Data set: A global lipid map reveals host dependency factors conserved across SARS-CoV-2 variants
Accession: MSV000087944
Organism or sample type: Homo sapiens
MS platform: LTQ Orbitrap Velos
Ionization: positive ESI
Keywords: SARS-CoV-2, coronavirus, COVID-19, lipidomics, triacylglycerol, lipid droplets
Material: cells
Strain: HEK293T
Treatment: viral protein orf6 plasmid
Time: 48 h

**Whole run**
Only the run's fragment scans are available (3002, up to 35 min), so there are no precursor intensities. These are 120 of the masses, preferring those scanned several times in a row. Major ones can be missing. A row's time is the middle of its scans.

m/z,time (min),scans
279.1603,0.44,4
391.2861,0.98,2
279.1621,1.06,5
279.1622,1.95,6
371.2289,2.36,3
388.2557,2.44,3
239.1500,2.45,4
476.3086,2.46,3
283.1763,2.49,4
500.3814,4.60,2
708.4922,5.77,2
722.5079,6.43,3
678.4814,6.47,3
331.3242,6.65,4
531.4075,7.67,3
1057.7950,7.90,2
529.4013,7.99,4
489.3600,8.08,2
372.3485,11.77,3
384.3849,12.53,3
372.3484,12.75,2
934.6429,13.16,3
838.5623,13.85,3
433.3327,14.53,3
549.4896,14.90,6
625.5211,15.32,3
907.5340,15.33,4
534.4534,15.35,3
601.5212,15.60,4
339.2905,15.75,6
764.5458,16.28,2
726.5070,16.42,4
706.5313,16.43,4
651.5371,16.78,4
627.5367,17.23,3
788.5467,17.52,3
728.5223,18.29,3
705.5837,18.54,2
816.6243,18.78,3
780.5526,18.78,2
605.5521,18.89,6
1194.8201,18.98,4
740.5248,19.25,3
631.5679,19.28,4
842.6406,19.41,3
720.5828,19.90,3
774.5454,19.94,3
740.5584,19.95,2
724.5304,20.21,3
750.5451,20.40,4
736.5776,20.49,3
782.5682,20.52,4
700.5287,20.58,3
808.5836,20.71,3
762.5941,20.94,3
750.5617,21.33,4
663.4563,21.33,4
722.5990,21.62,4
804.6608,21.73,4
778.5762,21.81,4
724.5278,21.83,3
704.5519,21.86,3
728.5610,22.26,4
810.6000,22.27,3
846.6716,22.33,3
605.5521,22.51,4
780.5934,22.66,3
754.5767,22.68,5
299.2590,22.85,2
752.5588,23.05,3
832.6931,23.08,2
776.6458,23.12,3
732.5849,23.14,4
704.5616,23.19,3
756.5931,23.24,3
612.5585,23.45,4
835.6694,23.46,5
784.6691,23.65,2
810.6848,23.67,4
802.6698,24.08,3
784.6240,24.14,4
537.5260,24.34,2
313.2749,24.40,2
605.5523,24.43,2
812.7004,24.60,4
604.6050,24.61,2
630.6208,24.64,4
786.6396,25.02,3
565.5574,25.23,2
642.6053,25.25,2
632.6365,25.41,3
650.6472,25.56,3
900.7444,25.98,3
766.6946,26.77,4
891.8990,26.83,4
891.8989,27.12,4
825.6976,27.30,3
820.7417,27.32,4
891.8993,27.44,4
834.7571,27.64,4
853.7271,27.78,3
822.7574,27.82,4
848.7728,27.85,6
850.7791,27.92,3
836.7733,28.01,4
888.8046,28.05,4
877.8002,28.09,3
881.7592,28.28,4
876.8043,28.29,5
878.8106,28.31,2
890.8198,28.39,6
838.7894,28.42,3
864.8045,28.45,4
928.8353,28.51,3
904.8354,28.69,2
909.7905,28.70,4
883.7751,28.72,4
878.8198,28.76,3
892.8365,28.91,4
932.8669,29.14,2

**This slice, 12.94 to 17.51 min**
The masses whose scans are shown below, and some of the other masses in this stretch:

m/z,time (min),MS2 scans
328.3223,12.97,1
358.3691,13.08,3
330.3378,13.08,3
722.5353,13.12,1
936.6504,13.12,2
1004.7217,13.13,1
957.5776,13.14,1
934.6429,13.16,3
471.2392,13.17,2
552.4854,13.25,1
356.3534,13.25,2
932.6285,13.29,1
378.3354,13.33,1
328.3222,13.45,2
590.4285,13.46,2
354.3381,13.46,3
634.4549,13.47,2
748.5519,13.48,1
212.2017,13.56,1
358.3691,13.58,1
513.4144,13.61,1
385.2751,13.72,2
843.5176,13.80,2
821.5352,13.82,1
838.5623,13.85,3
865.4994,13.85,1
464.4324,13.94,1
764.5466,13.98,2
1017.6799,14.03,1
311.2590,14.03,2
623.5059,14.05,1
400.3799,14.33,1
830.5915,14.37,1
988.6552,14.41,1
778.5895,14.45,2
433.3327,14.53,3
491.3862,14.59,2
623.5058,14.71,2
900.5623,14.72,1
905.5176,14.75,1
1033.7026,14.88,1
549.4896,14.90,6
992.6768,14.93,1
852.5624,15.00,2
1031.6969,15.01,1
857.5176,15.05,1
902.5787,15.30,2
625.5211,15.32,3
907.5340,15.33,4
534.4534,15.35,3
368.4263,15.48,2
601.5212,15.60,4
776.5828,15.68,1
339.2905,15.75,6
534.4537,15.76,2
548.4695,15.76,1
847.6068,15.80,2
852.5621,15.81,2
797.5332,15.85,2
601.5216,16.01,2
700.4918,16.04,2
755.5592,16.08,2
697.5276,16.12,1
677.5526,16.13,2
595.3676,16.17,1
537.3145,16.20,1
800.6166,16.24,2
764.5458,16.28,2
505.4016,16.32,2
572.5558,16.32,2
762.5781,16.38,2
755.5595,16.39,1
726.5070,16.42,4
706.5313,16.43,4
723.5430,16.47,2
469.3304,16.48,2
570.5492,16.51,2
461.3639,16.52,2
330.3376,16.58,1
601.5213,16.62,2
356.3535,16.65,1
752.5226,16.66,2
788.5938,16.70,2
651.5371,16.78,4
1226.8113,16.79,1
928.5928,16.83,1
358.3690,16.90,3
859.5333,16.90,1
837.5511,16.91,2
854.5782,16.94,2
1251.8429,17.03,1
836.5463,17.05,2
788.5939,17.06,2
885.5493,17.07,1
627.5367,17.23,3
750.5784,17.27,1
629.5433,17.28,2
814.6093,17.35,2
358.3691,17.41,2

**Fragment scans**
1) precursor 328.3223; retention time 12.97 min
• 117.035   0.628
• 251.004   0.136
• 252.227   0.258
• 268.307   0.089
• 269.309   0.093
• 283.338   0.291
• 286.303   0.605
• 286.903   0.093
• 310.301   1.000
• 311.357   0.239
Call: Tentative composition C20H42NO2+. Much of the strong signal is not assigned to this ion.

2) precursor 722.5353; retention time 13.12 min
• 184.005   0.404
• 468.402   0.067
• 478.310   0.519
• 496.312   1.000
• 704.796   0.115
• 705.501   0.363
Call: Tentative composition C38H77NO9P+. This scan alone may not settle the call.

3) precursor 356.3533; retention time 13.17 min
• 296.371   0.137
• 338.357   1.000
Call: The ion is C22H46NO2+. Much of the strong signal is not assigned to this ion.

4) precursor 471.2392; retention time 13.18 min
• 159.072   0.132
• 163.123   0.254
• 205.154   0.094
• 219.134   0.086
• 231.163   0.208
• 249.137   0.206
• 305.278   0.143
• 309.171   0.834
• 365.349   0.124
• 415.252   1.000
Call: The ion is C27H35O7+. This scan alone may not settle the call.

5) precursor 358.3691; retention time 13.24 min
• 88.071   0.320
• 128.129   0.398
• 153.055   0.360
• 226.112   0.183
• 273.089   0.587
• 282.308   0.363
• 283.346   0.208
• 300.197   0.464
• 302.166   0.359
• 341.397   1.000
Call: Tentative composition C22H48NO2+. Much of the strong signal is not assigned to this ion.

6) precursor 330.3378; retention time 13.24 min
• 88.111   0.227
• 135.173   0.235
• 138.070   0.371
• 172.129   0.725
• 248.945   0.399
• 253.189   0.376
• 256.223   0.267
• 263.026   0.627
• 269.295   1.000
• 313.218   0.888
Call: Tentative composition C20H44NO2+. Much of the strong signal is not assigned to this ion.

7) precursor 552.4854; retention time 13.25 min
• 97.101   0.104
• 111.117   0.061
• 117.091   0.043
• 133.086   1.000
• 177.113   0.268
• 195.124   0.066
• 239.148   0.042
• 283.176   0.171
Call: Tentatively CCCCCCCCCCCCCCCCCCOCCOCCOCCOCCOCCOCCO or a related isomer (C30H62O7, [M+NH4]+). (p = 0.56).
Peaks:
97.101: C7H13+
111.117: C8H15+
117.091: C6H13O2+
195.124: C8H19O5+
283.176: C12H27O7+

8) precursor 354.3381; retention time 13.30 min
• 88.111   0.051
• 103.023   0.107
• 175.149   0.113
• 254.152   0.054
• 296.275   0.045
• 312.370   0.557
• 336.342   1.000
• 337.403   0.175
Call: Tentative composition C22H44NO2+. Much of the strong signal is not assigned to this ion.

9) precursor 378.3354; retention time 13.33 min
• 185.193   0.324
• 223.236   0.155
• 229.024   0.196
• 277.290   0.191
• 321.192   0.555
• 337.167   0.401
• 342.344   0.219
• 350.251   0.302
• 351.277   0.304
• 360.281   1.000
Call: Tentative composition C22H45NNaO2+. This ion alone may not settle the call. Much of the strong signal is not assigned to this ion.

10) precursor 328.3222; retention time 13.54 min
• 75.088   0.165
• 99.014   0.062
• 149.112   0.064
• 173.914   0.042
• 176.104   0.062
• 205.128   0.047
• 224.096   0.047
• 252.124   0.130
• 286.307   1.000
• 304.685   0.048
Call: Tentative composition C20H42NO2+. Much of the strong signal is not assigned to this ion.

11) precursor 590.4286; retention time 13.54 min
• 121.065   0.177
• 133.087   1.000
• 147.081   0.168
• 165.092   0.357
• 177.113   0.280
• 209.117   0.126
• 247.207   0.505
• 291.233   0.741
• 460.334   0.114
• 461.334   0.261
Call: Tentatively CCCCCCCCCc1ccc(OCCOCCOCCOCCOCCOCCOCCOCCO)cc1 or a related isomer (C31H56O9, [M+NH4]+). (p = 0.52).
Ranked candidates for C31H56O9 [M+NH4]+:
CCCCCCCCCc1ccc(OCCOCCOCCOCCOCCOCCOCCOCCO)cc1, p=0.33
CCC(C)CCC(CC)c1ccc(OCCOCCOCCOCCOCCOCCOCCOCCO)cc1, p=0.04
CCCCCCC(C)(C)c1ccc(OCCOCCOCCOCCOCCOCCOCCOCCO)cc1, p=0.04
CCCCC(CCCC)c1ccc(OCCOCCOCCOCCOCCOCCOCCOCCO)cc1, p=0.03
not listed, p=0.56
Peaks:
121.065: C8H9O+
147.081: C10H11O+
165.092: C10H13O2+
209.117: C12H17O3+
247.207: C17H27O+
291.233: C19H31O2+

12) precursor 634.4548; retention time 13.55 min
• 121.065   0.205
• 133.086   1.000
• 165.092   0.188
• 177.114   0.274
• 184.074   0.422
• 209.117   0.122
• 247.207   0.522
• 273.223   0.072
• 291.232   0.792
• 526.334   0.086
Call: Formula candidates: C33H64NO10+, score 0.68. If C33H64NO10+: fragment formulas: 291.232 C19H31O2+, 273.223 C19H29O+, 247.207 C17H27O+, 209.117 C12H17O3+, 177.114 C8H17O4+, 165.092 C10H13O2+, 133.086 C6H13O3+, 121.065 C8H9O+. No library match.

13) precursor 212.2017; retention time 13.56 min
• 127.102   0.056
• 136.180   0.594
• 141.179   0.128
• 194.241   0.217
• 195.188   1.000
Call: Tentative composition C13H26NO+. Much of the strong signal is not assigned to this ion.

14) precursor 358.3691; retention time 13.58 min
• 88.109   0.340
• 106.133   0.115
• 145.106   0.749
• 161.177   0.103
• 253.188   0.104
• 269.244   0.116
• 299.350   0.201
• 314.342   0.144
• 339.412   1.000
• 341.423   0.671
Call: Tentative composition C22H48NO2+.

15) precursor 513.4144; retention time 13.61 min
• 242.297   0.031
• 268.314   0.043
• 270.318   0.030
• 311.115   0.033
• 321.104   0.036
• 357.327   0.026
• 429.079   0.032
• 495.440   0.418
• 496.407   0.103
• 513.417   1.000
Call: Tentative composition C28H58NaO6+. This ion alone may not settle the call.

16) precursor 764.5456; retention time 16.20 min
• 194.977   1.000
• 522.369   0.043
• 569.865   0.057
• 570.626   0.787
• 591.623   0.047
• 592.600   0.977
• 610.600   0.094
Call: Tentative composition C40H79NO10P+. This scan alone may not settle the call.

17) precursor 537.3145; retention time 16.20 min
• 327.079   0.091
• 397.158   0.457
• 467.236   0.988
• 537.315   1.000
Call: Tentative composition C33H46O4P+. (p = 0.81). Class: Organic phosphoric acids and derivatives.
Ranked candidates for C33H45O4P [M+H]+:
tris[4-(2-methylbutan-2-yl)phenyl] phosphate, CCC(C)(C)c1ccc(OP(=O)(Oc2ccc(C(C)(C)CC)cc2)Oc2ccc(C(C)(C)CC)cc2)cc1, p=0.36
tris[2-(2-methylbutan-2-yl)phenyl] phosphate, CCC(C)(C)c1ccccc1OP(=O)(Oc1ccccc1C(C)(C)CC)Oc1ccccc1C(C)(C)CC, p=0.10
tris(2-pentylphenyl) phosphate, CCCCCc1ccccc1OP(=O)(Oc1ccccc1CCCCC)Oc1ccccc1CCCCC, p=0.04
tris(4-pentylphenyl) phosphate, CCCCCc1ccc(OP(=O)(Oc2ccc(CCCCC)cc2)Oc2ccc(CCCCC)cc2)cc1, p=0.04
not listed, p=0.46
Peaks:
327.079: C18H16O4P+
397.158: C23H26O4P+
467.236: C28H36O4P+
537.315: precursor

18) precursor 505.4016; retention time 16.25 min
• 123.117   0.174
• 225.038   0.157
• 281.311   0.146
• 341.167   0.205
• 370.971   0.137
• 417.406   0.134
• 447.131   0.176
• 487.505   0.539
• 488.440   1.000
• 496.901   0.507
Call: Tentative composition C30H53N2O4+. This scan alone may not settle the call. Much of the strong signal is not assigned to this ion.

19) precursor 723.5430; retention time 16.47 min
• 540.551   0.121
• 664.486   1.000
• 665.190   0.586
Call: The ion is C39H77N2NaO6P+. This scan alone may not settle the call.

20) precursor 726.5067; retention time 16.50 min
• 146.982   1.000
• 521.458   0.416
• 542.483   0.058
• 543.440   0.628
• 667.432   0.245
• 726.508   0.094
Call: Ion C38H74NNaO8P+, likely [M+Na]+ of C38H74NO8P; structure open. (p = 0.87).
Peaks:
146.982: C2H5NaO4P+
521.458: C33H61O4+
543.440: C33H60NaO4+
667.432: C35H65NaO8P+
726.508: precursor

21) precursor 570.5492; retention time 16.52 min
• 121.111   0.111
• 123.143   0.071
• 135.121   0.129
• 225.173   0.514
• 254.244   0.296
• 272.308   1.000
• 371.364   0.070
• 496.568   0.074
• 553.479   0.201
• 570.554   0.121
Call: Tentative composition C35H72NO4+. This scan alone may not settle the call. Much of the strong signal is not assigned to this ion.

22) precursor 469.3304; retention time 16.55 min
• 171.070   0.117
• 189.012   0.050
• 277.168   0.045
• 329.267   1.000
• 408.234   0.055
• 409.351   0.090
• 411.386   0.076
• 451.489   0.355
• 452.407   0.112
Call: Tentative composition C28H46NaO4+. This scan alone may not settle the call.

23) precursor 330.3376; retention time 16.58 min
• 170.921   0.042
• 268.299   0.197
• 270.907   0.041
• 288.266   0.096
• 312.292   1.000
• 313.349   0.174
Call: Tentative composition C20H44NO2+. Much of the strong signal is not assigned to this ion.

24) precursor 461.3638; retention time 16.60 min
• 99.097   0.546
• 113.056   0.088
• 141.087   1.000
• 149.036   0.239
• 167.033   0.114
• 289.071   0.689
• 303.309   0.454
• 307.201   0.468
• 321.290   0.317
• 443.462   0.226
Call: The ion is C29H49O4+. This scan alone may not settle the call. Much of the strong signal is not assigned to this ion.

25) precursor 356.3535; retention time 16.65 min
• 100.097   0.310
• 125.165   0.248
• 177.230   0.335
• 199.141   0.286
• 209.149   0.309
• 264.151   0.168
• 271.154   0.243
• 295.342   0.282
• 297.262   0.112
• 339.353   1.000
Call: The ion is C22H46NO2+. Much of the strong signal is not assigned to this ion.

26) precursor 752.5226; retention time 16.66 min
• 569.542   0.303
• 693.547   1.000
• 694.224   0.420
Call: The ion is C40H76NNaO8P+. This scan alone may not settle the call.

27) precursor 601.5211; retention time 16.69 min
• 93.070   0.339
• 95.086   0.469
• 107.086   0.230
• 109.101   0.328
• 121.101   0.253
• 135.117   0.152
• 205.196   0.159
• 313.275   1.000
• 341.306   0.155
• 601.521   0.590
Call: Tentative composition C39H69O4+.
Peaks:
93.070: C7H9+
95.086: C7H11+
107.086: C8H11+
109.101: C8H13+
121.101: C9H13+
135.117: C10H15+
205.196: C15H25+
313.275: C19H37O3+
341.306: C21H41O3+
601.521: precursor

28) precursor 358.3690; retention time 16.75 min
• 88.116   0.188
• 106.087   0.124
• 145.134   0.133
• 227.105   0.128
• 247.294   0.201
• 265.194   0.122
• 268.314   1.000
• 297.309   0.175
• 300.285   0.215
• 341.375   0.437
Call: The ion is C22H48NO2+.

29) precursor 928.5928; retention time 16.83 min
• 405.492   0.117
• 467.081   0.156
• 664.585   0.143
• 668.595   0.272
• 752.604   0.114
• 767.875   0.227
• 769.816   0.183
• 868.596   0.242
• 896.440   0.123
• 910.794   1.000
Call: Tentative composition C49H87NO13P+. This scan alone may not settle the call.

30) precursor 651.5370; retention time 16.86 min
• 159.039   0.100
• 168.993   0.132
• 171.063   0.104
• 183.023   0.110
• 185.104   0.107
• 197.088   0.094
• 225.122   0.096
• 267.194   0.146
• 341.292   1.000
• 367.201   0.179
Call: Tentative composition C43H71O4+. This scan alone may not settle the call. Much of the strong signal is not assigned to this ion.

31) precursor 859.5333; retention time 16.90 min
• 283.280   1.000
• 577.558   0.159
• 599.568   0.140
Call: Tentative composition C43H81NaO13P+. This scan alone may not settle the call. Much of the strong signal is not assigned to this ion.

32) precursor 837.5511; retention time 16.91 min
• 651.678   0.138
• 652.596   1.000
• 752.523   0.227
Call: Likely the lipid PI 34:1 (C43H81O13P, [M+H]+). This ion alone may not settle the call. (p = 0.73)

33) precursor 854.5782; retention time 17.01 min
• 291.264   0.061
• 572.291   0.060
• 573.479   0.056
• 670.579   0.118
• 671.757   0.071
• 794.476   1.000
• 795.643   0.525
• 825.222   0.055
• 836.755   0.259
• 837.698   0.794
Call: Tentative composition C43H85NO13P+. This scan alone may not settle the call. Much of the strong signal is not assigned to this ion.

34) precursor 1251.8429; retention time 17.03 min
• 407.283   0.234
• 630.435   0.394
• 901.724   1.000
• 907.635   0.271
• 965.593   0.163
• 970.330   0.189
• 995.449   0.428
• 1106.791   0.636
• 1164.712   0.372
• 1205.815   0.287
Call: Tentative composition C63H112N12NaO12+. This ion alone may not settle the call. (p = 0.60).
Peaks:
965.593: C46H78N12NaO9+
1205.815: C62H108N11NaO11+•

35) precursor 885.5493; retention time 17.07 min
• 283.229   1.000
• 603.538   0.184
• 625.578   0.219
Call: Tentative composition C45H83NaO13P+.

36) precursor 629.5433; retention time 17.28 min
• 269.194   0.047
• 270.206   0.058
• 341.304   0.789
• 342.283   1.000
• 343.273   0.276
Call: Tentative composition C41H71O4+. The selected precursor is its M+2 isotope peak.

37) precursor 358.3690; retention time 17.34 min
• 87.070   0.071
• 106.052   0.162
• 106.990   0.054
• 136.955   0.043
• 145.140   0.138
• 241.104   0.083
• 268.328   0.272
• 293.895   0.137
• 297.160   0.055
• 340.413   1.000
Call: Tentative composition C22H48NO2+.

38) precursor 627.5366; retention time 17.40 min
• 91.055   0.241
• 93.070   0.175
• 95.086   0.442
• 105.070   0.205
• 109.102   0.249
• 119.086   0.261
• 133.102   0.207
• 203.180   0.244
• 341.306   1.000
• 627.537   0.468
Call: Tentative composition C41H71O4+.
Peaks:
91.055: C7H7+
93.070: C7H9+
95.086: C7H11+
105.070: C8H9+
109.102: C8H13+
119.086: C9H11+
133.102: C10H13+
203.180: C15H23+
341.306: C21H41O3+
627.537: precursor

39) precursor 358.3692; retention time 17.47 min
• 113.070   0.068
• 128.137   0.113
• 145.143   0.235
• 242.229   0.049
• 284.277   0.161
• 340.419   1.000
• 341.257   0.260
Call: Tentative composition C22H48NO2+. Much of the strong signal is not assigned to this ion.

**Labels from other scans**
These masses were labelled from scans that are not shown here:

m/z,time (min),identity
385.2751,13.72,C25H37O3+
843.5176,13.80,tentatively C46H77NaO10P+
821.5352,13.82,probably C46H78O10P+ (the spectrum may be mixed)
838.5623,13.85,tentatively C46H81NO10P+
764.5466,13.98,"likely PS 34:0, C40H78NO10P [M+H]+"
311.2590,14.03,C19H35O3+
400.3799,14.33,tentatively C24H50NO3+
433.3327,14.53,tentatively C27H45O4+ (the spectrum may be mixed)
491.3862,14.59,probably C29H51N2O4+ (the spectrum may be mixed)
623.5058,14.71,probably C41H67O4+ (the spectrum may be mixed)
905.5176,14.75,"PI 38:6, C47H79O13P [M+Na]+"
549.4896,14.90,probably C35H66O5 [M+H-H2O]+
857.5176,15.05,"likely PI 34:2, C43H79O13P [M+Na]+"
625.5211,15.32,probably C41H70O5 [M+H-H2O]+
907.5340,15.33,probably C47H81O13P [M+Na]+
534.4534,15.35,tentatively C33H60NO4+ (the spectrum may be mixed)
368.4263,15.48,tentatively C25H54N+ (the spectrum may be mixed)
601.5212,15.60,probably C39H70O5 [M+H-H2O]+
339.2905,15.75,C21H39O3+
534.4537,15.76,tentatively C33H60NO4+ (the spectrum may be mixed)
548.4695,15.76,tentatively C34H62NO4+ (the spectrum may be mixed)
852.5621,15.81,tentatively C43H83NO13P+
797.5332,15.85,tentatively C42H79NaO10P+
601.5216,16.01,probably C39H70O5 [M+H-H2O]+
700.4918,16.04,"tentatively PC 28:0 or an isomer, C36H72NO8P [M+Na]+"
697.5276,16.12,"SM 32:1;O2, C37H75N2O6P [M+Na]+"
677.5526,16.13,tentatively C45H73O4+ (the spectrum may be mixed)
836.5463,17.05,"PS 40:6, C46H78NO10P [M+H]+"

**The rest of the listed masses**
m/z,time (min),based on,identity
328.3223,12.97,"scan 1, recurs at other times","tentatively C20H42NO2+ (the spectrum may be mixed) (perhaps background, or a peak's tail)"
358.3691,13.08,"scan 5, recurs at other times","tentatively C22H48NO2+ (the spectrum may be mixed) (perhaps background, or a peak's tail)"
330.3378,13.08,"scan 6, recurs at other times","tentatively C20H44NO2+ (the spectrum may be mixed) (perhaps background, or a peak's tail)"
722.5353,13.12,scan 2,tentatively C38H77NO9P+
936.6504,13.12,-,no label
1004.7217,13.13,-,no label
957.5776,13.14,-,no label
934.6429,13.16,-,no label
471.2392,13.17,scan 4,probably C27H35O7+
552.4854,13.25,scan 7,"tentatively CCCCCCCCCCCCCCCCCCOCCOCCOCCOCCOCCOCCO or an isomer, C30H62O7 [M+NH4]+, usually a lab contaminant"
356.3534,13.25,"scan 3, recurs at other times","probably C22H46NO2+ (the spectrum may be mixed) (perhaps background, or a peak's tail)"
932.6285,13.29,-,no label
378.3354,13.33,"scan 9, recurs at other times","tentatively C22H45NNaO2+ (the spectrum may be mixed) (perhaps background, or a peak's tail)"
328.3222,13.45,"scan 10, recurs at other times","tentatively C20H42NO2+ (the spectrum may be mixed) (perhaps background, or a peak's tail)"
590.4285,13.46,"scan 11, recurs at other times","tentatively CCCCCCCCCc1ccc(OCCOCCOCCOCCOCCOCCOCCOCCO)cc1 or an isomer, C31H56O9 [M+NH4]+, usually a lab contaminant (perhaps background, or a peak's tail)"
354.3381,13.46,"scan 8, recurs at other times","tentatively C22H44NO2+ (the spectrum may be mixed) (perhaps background, or a peak's tail)"
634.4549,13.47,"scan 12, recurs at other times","no label (perhaps background, or a peak's tail)"
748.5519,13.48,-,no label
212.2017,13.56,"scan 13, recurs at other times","tentatively C13H26NO+ (the spectrum may be mixed) (perhaps background, or a peak's tail)"
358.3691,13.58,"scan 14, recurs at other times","tentatively C22H48NO2+ (perhaps background, or a peak's tail)"
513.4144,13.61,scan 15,tentatively C28H58NaO6+
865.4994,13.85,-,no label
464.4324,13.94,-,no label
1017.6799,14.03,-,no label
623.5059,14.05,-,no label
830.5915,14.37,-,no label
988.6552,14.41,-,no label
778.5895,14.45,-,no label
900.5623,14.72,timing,probably [M+NH4]+ of the molecule that gives 905.5176 (PI 38:6)
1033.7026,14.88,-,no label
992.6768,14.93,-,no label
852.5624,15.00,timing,probably [M+NH4]+ of the molecule that gives 857.5176 (likely PI 34:2)
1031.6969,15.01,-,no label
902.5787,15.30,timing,probably [M+NH4]+ of the molecule that gives 907.5340 (C47H81O13P)
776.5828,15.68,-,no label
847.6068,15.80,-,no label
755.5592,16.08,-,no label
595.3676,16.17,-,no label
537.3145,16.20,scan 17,tentatively C33H46O4P+
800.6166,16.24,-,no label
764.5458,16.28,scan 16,tentatively C40H79NO10P+
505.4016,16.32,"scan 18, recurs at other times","tentatively C30H53N2O4+ (the spectrum may be mixed) (perhaps background, or a peak's tail)"
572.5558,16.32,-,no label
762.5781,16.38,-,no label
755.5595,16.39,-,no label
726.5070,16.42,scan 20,probably C38H74NO8P [M+Na]+
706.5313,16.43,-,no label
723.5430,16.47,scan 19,probably C39H77N2NaO6P+
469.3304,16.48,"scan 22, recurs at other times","tentatively C28H46NaO4+ (perhaps background, or a peak's tail)"
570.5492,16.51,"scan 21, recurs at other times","tentatively C35H72NO4+ (the spectrum may be mixed) (perhaps background, or a peak's tail)"
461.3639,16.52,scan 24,probably C29H49O4+ (the spectrum may be mixed)
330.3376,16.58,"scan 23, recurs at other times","tentatively C20H44NO2+ (the spectrum may be mixed) (perhaps background, or a peak's tail)"
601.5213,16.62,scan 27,tentatively C39H69O4+
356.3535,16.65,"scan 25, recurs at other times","probably C22H46NO2+ (the spectrum may be mixed) (perhaps background, or a peak's tail)"
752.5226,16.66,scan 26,probably C40H76NNaO8P+
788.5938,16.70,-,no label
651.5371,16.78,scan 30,tentatively C43H71O4+ (the spectrum may be mixed)
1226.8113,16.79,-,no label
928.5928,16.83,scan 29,tentatively C49H87NO13P+
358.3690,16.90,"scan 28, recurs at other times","probably C22H48NO2+ (perhaps background, or a peak's tail)"
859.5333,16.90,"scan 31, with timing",probably [M+Na]+ of the molecule that gives 837.5511 (likely PI 34:1)
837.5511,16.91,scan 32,"likely PI 34:1, C43H81O13P [M+H]+"
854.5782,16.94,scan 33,tentatively C43H85NO13P+ (the spectrum may be mixed)
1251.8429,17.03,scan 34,tentatively C63H112N12NaO12+
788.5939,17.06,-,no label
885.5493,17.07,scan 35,tentatively C45H83NaO13P+
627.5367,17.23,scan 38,tentatively C41H71O4+
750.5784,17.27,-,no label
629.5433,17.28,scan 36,perhaps an isotope peak of C41H71O4+
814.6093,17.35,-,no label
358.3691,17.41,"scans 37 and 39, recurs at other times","tentatively C22H48NO2+ (perhaps background, or a peak's tail)"

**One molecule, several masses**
- At 14.75 min, 2 masses probably come from one molecule, PI 38:6 (C47H79O13P): 905.5176 [M+Na]+ and 900.5623 [M+NH4]+.
- At 15.05 min, 2 masses probably come from one molecule, likely PI 34:2 (C43H79O13P): 857.5176 [M+Na]+ and 852.5624 [M+NH4]+.
- At 15.33 min, 2 masses probably come from one molecule, C47H81O13P: 907.5340 [M+Na]+ and 902.5787 [M+NH4]+.
- At 16.91 min, 2 masses probably come from one molecule, likely PI 34:1 (C43H81O13P): 837.5511 [M+H]+ and 859.5333 [M+Na]+.